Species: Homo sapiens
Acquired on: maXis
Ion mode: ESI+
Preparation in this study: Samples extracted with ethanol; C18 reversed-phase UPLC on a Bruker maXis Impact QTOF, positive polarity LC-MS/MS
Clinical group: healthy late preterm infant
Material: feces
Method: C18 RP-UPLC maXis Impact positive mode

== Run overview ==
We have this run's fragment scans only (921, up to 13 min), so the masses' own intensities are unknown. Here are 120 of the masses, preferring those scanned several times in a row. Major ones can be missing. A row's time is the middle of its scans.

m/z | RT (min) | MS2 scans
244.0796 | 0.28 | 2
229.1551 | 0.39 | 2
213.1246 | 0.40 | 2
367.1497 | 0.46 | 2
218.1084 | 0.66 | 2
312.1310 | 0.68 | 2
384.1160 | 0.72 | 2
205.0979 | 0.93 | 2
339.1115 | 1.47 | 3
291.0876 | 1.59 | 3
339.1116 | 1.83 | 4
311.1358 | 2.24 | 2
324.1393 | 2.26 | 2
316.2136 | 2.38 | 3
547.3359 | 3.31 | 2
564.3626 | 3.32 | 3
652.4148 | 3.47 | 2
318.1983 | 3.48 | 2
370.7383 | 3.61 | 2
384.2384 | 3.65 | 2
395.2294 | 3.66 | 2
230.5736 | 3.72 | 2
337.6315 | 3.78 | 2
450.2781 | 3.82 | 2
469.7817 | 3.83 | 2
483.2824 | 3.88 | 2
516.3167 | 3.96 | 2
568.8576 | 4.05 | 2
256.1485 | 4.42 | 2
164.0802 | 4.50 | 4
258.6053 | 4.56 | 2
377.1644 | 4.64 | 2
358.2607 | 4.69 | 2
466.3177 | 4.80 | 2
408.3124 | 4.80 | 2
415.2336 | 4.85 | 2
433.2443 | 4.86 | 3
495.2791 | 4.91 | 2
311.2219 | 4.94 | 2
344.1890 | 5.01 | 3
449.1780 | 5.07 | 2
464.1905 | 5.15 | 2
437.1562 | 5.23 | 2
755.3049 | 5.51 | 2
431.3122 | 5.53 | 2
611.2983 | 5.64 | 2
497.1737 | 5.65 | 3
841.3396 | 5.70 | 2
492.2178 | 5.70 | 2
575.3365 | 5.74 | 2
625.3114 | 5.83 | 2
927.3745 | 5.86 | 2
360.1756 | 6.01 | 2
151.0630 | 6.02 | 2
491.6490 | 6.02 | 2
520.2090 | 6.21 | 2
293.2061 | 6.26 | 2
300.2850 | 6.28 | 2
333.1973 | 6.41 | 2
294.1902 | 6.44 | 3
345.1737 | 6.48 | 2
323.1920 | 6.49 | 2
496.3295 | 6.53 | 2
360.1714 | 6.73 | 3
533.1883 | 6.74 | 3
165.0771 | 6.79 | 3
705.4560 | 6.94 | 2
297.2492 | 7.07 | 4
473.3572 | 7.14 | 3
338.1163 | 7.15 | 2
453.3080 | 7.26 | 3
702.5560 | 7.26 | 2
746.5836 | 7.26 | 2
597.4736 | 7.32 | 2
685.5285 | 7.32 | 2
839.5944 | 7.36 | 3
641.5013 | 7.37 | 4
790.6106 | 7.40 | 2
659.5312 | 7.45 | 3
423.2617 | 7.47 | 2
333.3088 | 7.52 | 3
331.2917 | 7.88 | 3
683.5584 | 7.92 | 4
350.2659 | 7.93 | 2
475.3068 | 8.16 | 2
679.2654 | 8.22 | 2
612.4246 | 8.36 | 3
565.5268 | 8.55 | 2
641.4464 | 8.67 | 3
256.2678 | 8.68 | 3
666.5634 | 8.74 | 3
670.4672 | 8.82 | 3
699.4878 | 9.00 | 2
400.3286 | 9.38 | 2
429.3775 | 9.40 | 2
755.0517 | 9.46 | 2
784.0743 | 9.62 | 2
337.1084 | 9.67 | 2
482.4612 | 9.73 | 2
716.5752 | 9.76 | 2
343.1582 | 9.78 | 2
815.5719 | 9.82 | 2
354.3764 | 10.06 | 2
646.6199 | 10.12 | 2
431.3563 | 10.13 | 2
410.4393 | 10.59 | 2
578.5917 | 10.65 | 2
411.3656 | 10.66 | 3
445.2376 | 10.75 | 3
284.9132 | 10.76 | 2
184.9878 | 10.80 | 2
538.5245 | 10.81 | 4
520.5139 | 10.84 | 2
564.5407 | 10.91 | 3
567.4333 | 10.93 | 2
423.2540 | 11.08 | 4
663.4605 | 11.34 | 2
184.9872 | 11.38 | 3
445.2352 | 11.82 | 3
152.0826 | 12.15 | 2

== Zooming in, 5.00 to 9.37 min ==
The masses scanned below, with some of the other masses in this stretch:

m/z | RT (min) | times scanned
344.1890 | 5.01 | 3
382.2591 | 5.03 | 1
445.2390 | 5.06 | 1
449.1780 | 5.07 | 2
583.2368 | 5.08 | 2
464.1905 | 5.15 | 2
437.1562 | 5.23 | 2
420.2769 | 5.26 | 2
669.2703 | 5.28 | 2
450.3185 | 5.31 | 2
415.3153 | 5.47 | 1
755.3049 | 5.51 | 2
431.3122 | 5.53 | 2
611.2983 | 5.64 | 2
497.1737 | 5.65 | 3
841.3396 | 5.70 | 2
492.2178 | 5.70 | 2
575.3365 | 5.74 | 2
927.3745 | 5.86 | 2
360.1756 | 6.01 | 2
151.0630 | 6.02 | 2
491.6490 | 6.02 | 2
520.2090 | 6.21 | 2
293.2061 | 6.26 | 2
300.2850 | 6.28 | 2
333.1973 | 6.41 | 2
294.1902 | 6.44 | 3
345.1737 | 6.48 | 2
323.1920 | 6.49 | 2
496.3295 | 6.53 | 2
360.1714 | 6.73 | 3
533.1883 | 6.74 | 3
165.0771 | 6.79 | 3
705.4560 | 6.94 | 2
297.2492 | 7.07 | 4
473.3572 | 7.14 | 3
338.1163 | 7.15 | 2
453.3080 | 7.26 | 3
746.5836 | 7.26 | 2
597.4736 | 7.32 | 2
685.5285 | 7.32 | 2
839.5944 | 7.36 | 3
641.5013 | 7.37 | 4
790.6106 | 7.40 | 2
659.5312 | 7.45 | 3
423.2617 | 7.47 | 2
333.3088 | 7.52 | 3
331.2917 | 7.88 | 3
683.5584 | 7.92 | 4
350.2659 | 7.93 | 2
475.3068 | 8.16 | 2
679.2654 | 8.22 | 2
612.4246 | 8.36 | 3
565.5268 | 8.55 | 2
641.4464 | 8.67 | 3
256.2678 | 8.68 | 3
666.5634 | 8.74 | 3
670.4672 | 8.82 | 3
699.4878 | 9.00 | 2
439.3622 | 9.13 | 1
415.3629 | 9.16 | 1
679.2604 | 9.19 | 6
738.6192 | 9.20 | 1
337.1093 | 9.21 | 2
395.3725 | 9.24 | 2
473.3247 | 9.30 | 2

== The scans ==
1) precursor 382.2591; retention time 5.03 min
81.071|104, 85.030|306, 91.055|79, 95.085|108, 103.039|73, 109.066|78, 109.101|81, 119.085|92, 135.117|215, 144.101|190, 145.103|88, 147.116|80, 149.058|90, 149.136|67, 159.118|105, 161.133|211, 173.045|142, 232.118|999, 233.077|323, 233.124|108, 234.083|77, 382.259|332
A weak lead: CAR 14:3;O, C21H35NO5, [M+H]+.
Assigned peaks: 382.259 C21H36NO5+ precursor; 232.118 C10H18NO5+; 173.045 C7H9O5+; 161.133 C12H17+; 159.118 C12H15+; 147.116 C11H15+; 144.101 C7H14NO2+; 135.117 C10H15+; 119.085 C9H11+; 109.101 C8H13+; 109.066 C7H9O+; 103.039 C4H7O3+; 95.085 C7H11+; 91.055 C7H7+; 85.030 C4H5O2+; 81.071 C6H9+

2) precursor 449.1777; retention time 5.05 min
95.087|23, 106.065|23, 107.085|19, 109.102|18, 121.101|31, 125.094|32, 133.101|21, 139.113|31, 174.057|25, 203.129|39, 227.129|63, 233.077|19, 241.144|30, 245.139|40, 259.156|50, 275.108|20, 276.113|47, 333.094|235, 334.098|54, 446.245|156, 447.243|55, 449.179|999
Best ion formula, uncertain: C21H30NaO9+. A better scan would help confirm this.
Assigned peaks: 449.179 C21H30NaO9+ precursor; 333.094 C15H18NaO7+; 275.108 C19H15O2+; 203.129 C10H19O4+; 139.113 C9H15O+; 125.094 C6H14NaO+; 109.102 C8H13+; 95.087 C7H11+

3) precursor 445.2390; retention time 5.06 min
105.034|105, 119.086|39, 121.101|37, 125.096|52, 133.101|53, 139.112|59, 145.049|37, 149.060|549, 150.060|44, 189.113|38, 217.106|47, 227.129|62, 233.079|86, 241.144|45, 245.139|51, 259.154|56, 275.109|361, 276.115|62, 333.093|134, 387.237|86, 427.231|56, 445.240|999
Precursor loses H2O to 427.231. Candidate ion formulas, none certain: C21H37N2O6S+ 0.22.

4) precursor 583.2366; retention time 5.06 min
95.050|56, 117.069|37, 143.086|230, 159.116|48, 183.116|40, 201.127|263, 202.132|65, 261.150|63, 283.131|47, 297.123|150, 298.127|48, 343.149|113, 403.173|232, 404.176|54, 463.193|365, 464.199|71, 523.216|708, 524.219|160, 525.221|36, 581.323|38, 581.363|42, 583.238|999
C26H40NaO13+; most likely C26H40O13 as [M+Na]+. No structure assigned.
Assigned peaks: 583.238 C26H40NaO13+ precursor; 523.216 C24H36NaO11+ loss of C2H4O2; 463.193 C22H32NaO9+; 403.173 C20H28NaO7+; 297.123 C11H21O9+; 283.131 C16H20NaO3+; 95.050 C6H7O+

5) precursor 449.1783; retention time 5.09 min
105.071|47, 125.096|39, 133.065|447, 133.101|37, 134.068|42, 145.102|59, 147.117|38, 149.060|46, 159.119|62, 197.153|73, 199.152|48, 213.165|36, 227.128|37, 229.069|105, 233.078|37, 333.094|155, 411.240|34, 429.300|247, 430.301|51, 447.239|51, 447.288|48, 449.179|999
Best ion formula, uncertain: C21H30NaO9+. A better scan would help confirm this.
Assigned peaks: 449.179 C21H30NaO9+ precursor; 333.094 C15H18NaO7+; 233.078 C11H14NaO4+; 159.119 C12H15+; 145.102 C11H13+; 105.071 C8H9+

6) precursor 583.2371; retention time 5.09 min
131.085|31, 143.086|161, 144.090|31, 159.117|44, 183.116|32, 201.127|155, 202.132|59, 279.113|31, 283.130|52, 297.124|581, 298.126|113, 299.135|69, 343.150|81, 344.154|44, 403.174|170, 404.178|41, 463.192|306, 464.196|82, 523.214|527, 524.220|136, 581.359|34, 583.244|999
Best ion formula, uncertain: C28H39O13+. A better scan would help confirm this.

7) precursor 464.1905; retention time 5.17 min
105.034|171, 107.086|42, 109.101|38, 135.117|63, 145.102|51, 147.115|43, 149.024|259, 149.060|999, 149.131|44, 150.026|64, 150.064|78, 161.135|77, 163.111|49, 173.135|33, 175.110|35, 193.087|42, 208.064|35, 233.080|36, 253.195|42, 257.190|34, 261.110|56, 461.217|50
C23H30NO9+; most likely C23H26O9 as [M+NH4]+. No structure assigned. A better scan would help confirm this.
Structure candidates for C23H26O9 [M+NH4]+, most likely first: 0.07 O=C(OCCOCCOC(=O)c1ccccc1C(=O)OCCOCCO)c1ccccc1 (in silico); 0.06 O=C(OCCOCCOCCOCCOC(=O)c1ccccc1C(=O)O)c1ccccc1 (in silico); 0.87 none of these
Assigned peaks: 253.195 C19H25+; 193.087 C11H13O3+; 161.135 C12H17+; 149.060 C9H9O2+; 149.024 C8H5O3+; 145.102 C11H13+; 135.117 C10H15+; 107.086 C8H11+; 105.034 C7H5O+

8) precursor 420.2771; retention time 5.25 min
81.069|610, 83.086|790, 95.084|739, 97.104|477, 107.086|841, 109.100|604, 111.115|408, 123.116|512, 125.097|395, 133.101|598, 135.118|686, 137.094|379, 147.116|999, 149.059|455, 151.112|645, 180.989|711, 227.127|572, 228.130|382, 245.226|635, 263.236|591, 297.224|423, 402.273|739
Best ion formula, uncertain: C24H38NO5+. A better scan would help confirm this.
Assigned peaks: 297.224 C21H29O+; 263.236 C18H31O+; 245.226 C18H29+; 227.127 C12H19O4+; 151.112 C10H15O+; 135.118 C10H15+; 133.101 C10H13+; 125.097 C8H13O+; 123.116 C9H15+; 109.100 C8H13+; 107.086 C8H11+; 97.104 C7H13+; 83.086 C6H11+; 81.069 C6H9+

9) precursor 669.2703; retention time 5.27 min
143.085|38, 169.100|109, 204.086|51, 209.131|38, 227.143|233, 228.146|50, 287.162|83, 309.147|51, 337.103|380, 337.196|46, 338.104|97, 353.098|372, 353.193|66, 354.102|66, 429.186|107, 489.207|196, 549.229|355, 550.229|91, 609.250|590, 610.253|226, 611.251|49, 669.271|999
Best ion formula, uncertain: C30H46NaO15+. A better scan would help confirm this.
Assigned peaks: 669.271 C30H46NaO15+ precursor; 609.250 C28H42NaO13+ loss of C2H4O2; 549.229 C26H38NaO11+; 287.162 C16H24NaO3+

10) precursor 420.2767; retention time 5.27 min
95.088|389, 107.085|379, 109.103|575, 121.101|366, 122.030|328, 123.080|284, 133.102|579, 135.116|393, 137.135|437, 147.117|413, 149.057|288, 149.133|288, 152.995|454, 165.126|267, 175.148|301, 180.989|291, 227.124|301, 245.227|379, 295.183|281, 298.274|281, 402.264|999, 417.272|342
Best ion formula, uncertain: C24H38NO5+.
Assigned peaks: 402.264 C24H36NO4+ loss of H2O; 245.227 C18H29+; 175.148 C13H19+; 149.133 C11H17+; 147.117 C11H15+; 137.135 C10H17+; 133.102 C10H13+; 123.080 C8H11O+; 121.101 C9H13+; 109.103 C8H13+; 107.085 C8H11+; 95.088 C7H11+

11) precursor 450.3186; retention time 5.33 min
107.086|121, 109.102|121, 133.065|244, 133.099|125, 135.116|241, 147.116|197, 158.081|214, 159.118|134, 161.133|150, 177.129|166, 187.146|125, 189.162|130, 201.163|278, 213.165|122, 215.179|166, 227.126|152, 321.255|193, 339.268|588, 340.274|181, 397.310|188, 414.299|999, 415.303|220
Likely Glycoursodeoxycholic acid, CC(CCC(=O)NCC(=O)O)C1CCC2C3C(O)CC4CC(O)CCC4(C)C3CCC12C (C26H43NO5, [M+H]+). Likely class: Steroids and steroid derivatives. A better scan would help confirm this.
Structure candidates for C26H43NO5 [M+H]+, most likely first: 0.78 Glycoursodeoxycholic acid, CC(CCC(=O)NCC(=O)O)C1CCC2C3C(O)CC4CC(O)CCC4(C)C3CCC12C; 0.03 glycodeoxycholic acid, CC(CCC(=O)NCC(=O)O)C1CCC2C3CCC4CC(O)CCC4(C)C3CC(O)C12C; 0.19 none of these
Assigned peaks: 414.299 C26H40NO3+ loss of 2 H2O; 339.268 C24H35O+; 215.179 C16H23+; 213.165 C16H21+; 177.129 C12H17O+; 161.133 C12H17+; 159.118 C12H15+; 158.081 C7H12NO3+; 135.116 C10H15+; 133.065 C9H9O+; 109.102 C8H13+; 107.086 C8H11+

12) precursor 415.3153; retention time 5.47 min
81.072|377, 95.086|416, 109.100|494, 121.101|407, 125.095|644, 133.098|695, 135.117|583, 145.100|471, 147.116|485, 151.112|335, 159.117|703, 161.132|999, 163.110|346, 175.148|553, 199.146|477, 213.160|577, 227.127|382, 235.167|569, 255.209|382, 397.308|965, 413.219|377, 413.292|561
Best ion formula, uncertain: C27H41O3+. What was isolated is the M+2 isotope of that ion.

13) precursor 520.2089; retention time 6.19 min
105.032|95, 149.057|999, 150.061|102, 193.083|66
Candidate ion formulas, none certain: C24H36NNaO8P+ 0.08.

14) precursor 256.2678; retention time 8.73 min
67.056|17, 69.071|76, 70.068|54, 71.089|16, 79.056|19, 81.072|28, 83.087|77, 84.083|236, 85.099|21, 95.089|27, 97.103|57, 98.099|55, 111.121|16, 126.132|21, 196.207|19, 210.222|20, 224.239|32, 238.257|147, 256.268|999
C16H34NO+; most likely C16H33NO as [M+H]+. No structure assigned.
Assigned peaks: 256.268 C16H34NO+ precursor; 238.257 C16H32N+ loss of H2O; 224.239 C15H30N+ loss of CH4O; 210.222 C14H28N+ loss of C2H6O; 196.207 C13H26N+ loss of C3H8O; 97.103 C7H13+; 84.083 C5H10N+; 83.087 C6H11+; 81.072 C6H9+; 79.056 C6H7+; 69.071 C5H9+; 67.056 C5H7+

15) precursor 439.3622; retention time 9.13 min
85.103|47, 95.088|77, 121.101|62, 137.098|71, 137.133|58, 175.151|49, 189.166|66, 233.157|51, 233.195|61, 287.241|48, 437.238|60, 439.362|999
Composition C30H47O2+; not identified further. Likely class: Prenol lipids. A better scan would help confirm this.
Assigned peaks: 439.362 C30H47O2+ precursor; 287.241 C20H31O+; 233.157 C15H21O2+; 189.166 C14H21+; 175.151 C13H19+; 137.133 C10H17+; 137.098 C9H13O+; 121.101 C9H13+; 85.103 C6H13+

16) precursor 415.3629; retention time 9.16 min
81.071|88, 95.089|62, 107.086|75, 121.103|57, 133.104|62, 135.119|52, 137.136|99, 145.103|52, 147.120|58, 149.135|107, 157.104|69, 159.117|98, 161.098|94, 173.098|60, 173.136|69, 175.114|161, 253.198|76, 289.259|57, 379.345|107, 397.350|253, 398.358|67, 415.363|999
C28H47O2+; most likely C28H46O2 as [M+H]+. No structure assigned. Likely class: Steroids and steroid derivatives. A better scan would help confirm this.
Structure candidates for C28H46O2 [M+H]+, most likely first: 0.18 CC(C)C(C)CCC(C)C1CCC2C3C(C=O)=C4CC(O)CCC4(C)C3CCC12C; 0.09 CCC(CCCC1CCC2C3C(=O)C=C4CC(O)CCC4(C)C3CCC12C)C(C)C; 0.07 7-Ketocampesterol, CC(C)C(C)CCC(C)C1CCC2C3C(=O)C=C4CC(O)CCC4(C)C3CCC12C; 0.05 CC(CCCC(C)(C)C)C1CCC2C3C(=O)C=C4CC(O)CCC4(C)C3CCC12C; 0.61 none of these
Assigned peaks: 415.363 C28H47O2+ precursor; 397.350 C28H45O+ loss of H2O; 175.114 C12H15O+; 173.136 C13H17+; 173.098 C12H13O+; 161.098 C11H13O+; 159.117 C12H15+; 157.104 C12H13+; 149.135 C11H17+; 145.103 C11H13+; 135.119 C10H15+; 133.104 C10H13+; 121.103 C9H13+; 107.086 C8H11+; 81.071 C6H9+

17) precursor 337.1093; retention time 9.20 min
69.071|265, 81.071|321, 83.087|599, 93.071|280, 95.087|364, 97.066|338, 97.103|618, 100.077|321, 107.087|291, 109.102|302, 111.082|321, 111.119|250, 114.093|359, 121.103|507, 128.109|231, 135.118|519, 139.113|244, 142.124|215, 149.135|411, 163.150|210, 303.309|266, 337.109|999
Fragments with one fitting formula: 149.135 C11H17+, 135.118 C10H15+, 121.103 C9H13+, 111.119 C8H15+, 107.087 C8H11+, 97.103 C7H13+, 95.087 C7H11+, 83.087 C6H11+, 69.071 C5H9+. Candidate ion formulas, none certain: C12H21N2O7S+ 0.16.

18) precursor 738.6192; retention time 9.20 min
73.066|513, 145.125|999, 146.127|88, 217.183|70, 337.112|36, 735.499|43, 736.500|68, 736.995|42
Candidate ion formulas, none certain: C51H80NO2+ 0.11.

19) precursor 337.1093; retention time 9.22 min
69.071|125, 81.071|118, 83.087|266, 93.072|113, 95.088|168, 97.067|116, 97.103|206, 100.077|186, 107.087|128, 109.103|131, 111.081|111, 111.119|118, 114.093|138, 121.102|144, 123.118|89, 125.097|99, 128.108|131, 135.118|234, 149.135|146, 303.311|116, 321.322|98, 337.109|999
Best ion formula, uncertain: C18H18NaO5+. A better scan would help confirm this.
Assigned peaks: 337.109 C18H18NaO5+ precursor; 135.118 C10H15+; 125.097 C8H13O+; 121.102 C9H13+; 111.081 C7H11O+; 109.103 C8H13+; 107.087 C8H11+; 97.103 C7H13+; 97.067 C6H9O+; 95.088 C7H11+; 93.072 C7H9+; 83.087 C6H11+; 81.071 C6H9+; 69.071 C5H9+

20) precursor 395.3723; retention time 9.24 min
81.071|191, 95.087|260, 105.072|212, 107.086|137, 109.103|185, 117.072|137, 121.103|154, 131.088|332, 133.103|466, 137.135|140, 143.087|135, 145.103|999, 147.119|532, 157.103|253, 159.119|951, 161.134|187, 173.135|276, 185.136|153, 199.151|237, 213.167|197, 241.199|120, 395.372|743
Best ion formula, uncertain: C29H47+. Likely class: Steroids and steroid derivatives.
Structure candidates, most likely first: 0.19 Ikshusterol, CCC(CCC(C)C1CCC2C3C(O)C=C4CC(O)CCC4(C)C3CCC12C)C(C)C as [M+H-2H2O]+; 0.04 Stigmast-4-ene-3,6-diol, CCC(CCC(C)C1CCC2C3CC(O)C4=CC(O)CCC4(C)C3CCC12C)C(C)C as [M+H-2H2O]+; 0.04 CCC(CCC(C)C1CCC2C3C=CC4=CC=CCC4(C)C3CCC12C)C(C)C as [M+H]+; 0.73 none of these
Assigned peaks: 395.372 C29H47+ precursor; 241.199 C18H25+; 213.167 C16H21+; 199.151 C15H19+; 185.136 C14H17+; 173.135 C13H17+; 161.134 C12H17+; 159.119 C12H15+; 157.103 C12H13+; 147.119 C11H15+; 145.103 C11H13+; 143.087 C11H11+; 137.135 C10H17+; 133.103 C10H13+; 131.088 C10H11+; 121.103 C9H13+; 117.072 C9H9+; 109.103 C8H13+; 107.086 C8H11+; 105.072 C8H9+; 95.087 C7H11+; 81.071 C6H9+

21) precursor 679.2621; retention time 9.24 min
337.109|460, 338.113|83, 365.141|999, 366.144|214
Candidate ion formulas, none certain: C31H44NaO15+ 0.09.

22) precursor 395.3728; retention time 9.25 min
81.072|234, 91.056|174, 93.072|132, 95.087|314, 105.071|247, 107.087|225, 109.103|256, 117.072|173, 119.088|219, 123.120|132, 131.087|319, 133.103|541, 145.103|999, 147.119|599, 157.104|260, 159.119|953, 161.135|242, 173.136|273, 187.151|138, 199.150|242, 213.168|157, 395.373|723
C29H47+; most likely C29H50O2 as [M+H-2H2O]+. No structure assigned.
Assigned peaks: 395.373 C29H47+ precursor; 199.150 C15H19+; 187.151 C14H19+; 161.135 C12H17+; 159.119 C12H15+; 157.104 C12H13+; 147.119 C11H15+; 145.103 C11H13+; 133.103 C10H13+; 131.087 C10H11+; 123.120 C9H15+; 119.088 C9H11+; 117.072 C9H9+; 109.103 C8H13+; 107.087 C8H11+; 105.071 C8H9+; 95.087 C7H11+; 93.072 C7H9+; 91.056 C7H7+; 81.072 C6H9+

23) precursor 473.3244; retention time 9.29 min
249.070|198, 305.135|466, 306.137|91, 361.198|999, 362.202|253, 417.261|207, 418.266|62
C29H46O3P+; most likely C29H45O3P as [M+H]+. No structure assigned.
Structure candidates for C29H45O3P [M+H]+, most likely first: 0.25 CC(C)(C)c1ccc(OP(C)(=O)Oc2ccc(C(C)(C)C)cc2C(C)(C)C)c(C(C)(C)C)c1; 0.14 bis(2,4-ditert-butylphenyl) methyl phosphite, COP(Oc1ccc(C(C)(C)C)cc1C(C)(C)C)Oc1ccc(C(C)(C)C)cc1C(C)(C)C; 0.11 Cc1cc(C(C)(C)C)c(OP(O)Oc2ccc(C(C)(C)C)cc2C(C)(C)C)c(C(C)(C)C)c1; 0.50 none of these
Assigned peaks: 417.261 C25H38O3P+ loss of C4H8; 361.198 C21H30O3P+; 305.135 C17H22O3P+

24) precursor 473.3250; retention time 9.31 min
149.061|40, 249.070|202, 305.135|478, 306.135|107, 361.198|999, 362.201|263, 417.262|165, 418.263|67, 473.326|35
C29H46O3P+; most likely C29H45O3P as [M+H]+. No structure assigned. A better scan would help confirm this.
Structure candidates for C29H45O3P [M+H]+, most likely first: 0.22 CC(C)(C)c1ccc(OP(C)(=O)Oc2ccc(C(C)(C)C)cc2C(C)(C)C)c(C(C)(C)C)c1; 0.12 bis(2,4-ditert-butylphenyl) methyl phosphite, COP(Oc1ccc(C(C)(C)C)cc1C(C)(C)C)Oc1ccc(C(C)(C)C)cc1C(C)(C)C; 0.10 Cc1cc(C(C)(C)C)c(OP(O)Oc2ccc(C(C)(C)C)cc2C(C)(C)C)c(C(C)(C)C)c1; 0.56 none of these
Assigned peaks: 473.326 C29H46O3P+ precursor; 417.262 C25H38O3P+ loss of C4H8; 361.198 C21H30O3P+; 305.135 C17H22O3P+

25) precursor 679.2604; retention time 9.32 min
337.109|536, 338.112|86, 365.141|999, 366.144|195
Candidate ion formulas, none certain: C33H43O15+ 0.32; C31H44NaO15+ 0.11; C28H43N2O17+ 0.09.

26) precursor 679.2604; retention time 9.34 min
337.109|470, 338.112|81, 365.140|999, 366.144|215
Candidate ion formulas, none certain: C33H43O15+ 0.26; C40H39O10+ 0.10.

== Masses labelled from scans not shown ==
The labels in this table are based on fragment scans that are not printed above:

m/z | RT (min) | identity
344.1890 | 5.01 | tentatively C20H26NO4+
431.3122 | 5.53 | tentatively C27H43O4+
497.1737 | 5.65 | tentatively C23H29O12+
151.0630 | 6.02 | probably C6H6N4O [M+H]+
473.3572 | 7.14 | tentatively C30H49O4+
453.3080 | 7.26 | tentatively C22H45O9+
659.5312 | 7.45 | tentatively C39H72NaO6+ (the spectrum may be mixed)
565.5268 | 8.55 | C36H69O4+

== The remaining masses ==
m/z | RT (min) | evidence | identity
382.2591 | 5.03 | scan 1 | tentatively CAR 14:3;O, C21H35NO5 [M+H]+
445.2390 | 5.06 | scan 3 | unlabelled
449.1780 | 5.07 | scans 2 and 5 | tentatively C21H30NaO9+
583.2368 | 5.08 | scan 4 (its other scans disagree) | probably C26H40O13 [M+Na]+
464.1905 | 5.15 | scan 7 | probably C23H26O9 [M+NH4]+
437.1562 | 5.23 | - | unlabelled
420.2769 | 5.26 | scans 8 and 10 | tentatively C24H38NO5+
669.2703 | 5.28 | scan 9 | tentatively C30H46NaO15+
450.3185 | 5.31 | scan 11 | likely Glycoursodeoxycholic acid, C26H43NO5 [M+H]+
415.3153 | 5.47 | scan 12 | perhaps an isotope peak of C27H41O3+
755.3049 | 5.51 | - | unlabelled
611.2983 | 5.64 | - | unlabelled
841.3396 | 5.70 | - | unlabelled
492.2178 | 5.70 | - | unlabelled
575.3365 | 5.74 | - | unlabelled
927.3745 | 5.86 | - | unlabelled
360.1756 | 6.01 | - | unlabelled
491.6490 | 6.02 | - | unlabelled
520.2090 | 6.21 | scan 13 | unlabelled
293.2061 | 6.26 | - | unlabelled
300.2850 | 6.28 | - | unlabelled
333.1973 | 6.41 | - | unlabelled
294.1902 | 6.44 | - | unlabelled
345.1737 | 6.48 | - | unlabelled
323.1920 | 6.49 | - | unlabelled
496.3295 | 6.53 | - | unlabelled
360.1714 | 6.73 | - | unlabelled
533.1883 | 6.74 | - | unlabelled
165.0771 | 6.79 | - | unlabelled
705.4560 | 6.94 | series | likely an ethoxylated polymer, in a series with steps of C2H4O
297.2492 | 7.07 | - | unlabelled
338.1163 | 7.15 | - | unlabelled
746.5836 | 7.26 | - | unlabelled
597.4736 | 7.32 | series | likely an ethoxylated polymer, in a series with steps of C2H4O
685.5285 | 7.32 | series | likely an ethoxylated polymer, in a series with steps of C2H4O
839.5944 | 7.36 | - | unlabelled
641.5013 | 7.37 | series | likely an ethoxylated polymer, in a series with steps of C2H4O
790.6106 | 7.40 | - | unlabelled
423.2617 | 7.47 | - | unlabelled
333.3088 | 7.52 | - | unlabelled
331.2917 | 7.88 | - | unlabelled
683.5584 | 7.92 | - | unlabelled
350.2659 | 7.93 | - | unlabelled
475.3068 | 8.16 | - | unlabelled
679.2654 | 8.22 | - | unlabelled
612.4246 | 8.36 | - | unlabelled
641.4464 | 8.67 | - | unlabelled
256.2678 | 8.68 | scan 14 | probably C16H33NO [M+H]+
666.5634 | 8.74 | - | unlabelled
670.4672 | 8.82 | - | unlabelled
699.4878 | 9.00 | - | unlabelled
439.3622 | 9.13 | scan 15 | probably C30H47O2+
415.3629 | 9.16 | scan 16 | probably C28H46O2 [M+H]+
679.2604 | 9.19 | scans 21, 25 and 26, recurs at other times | unlabelled (perhaps background, or a peak's tail)
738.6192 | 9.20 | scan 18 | unlabelled
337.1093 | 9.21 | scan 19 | tentatively C18H18NaO5+
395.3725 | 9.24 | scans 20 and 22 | probably C29H50O2 [M+H-2H2O]+
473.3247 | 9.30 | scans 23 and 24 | probably C29H45O3P [M+H]+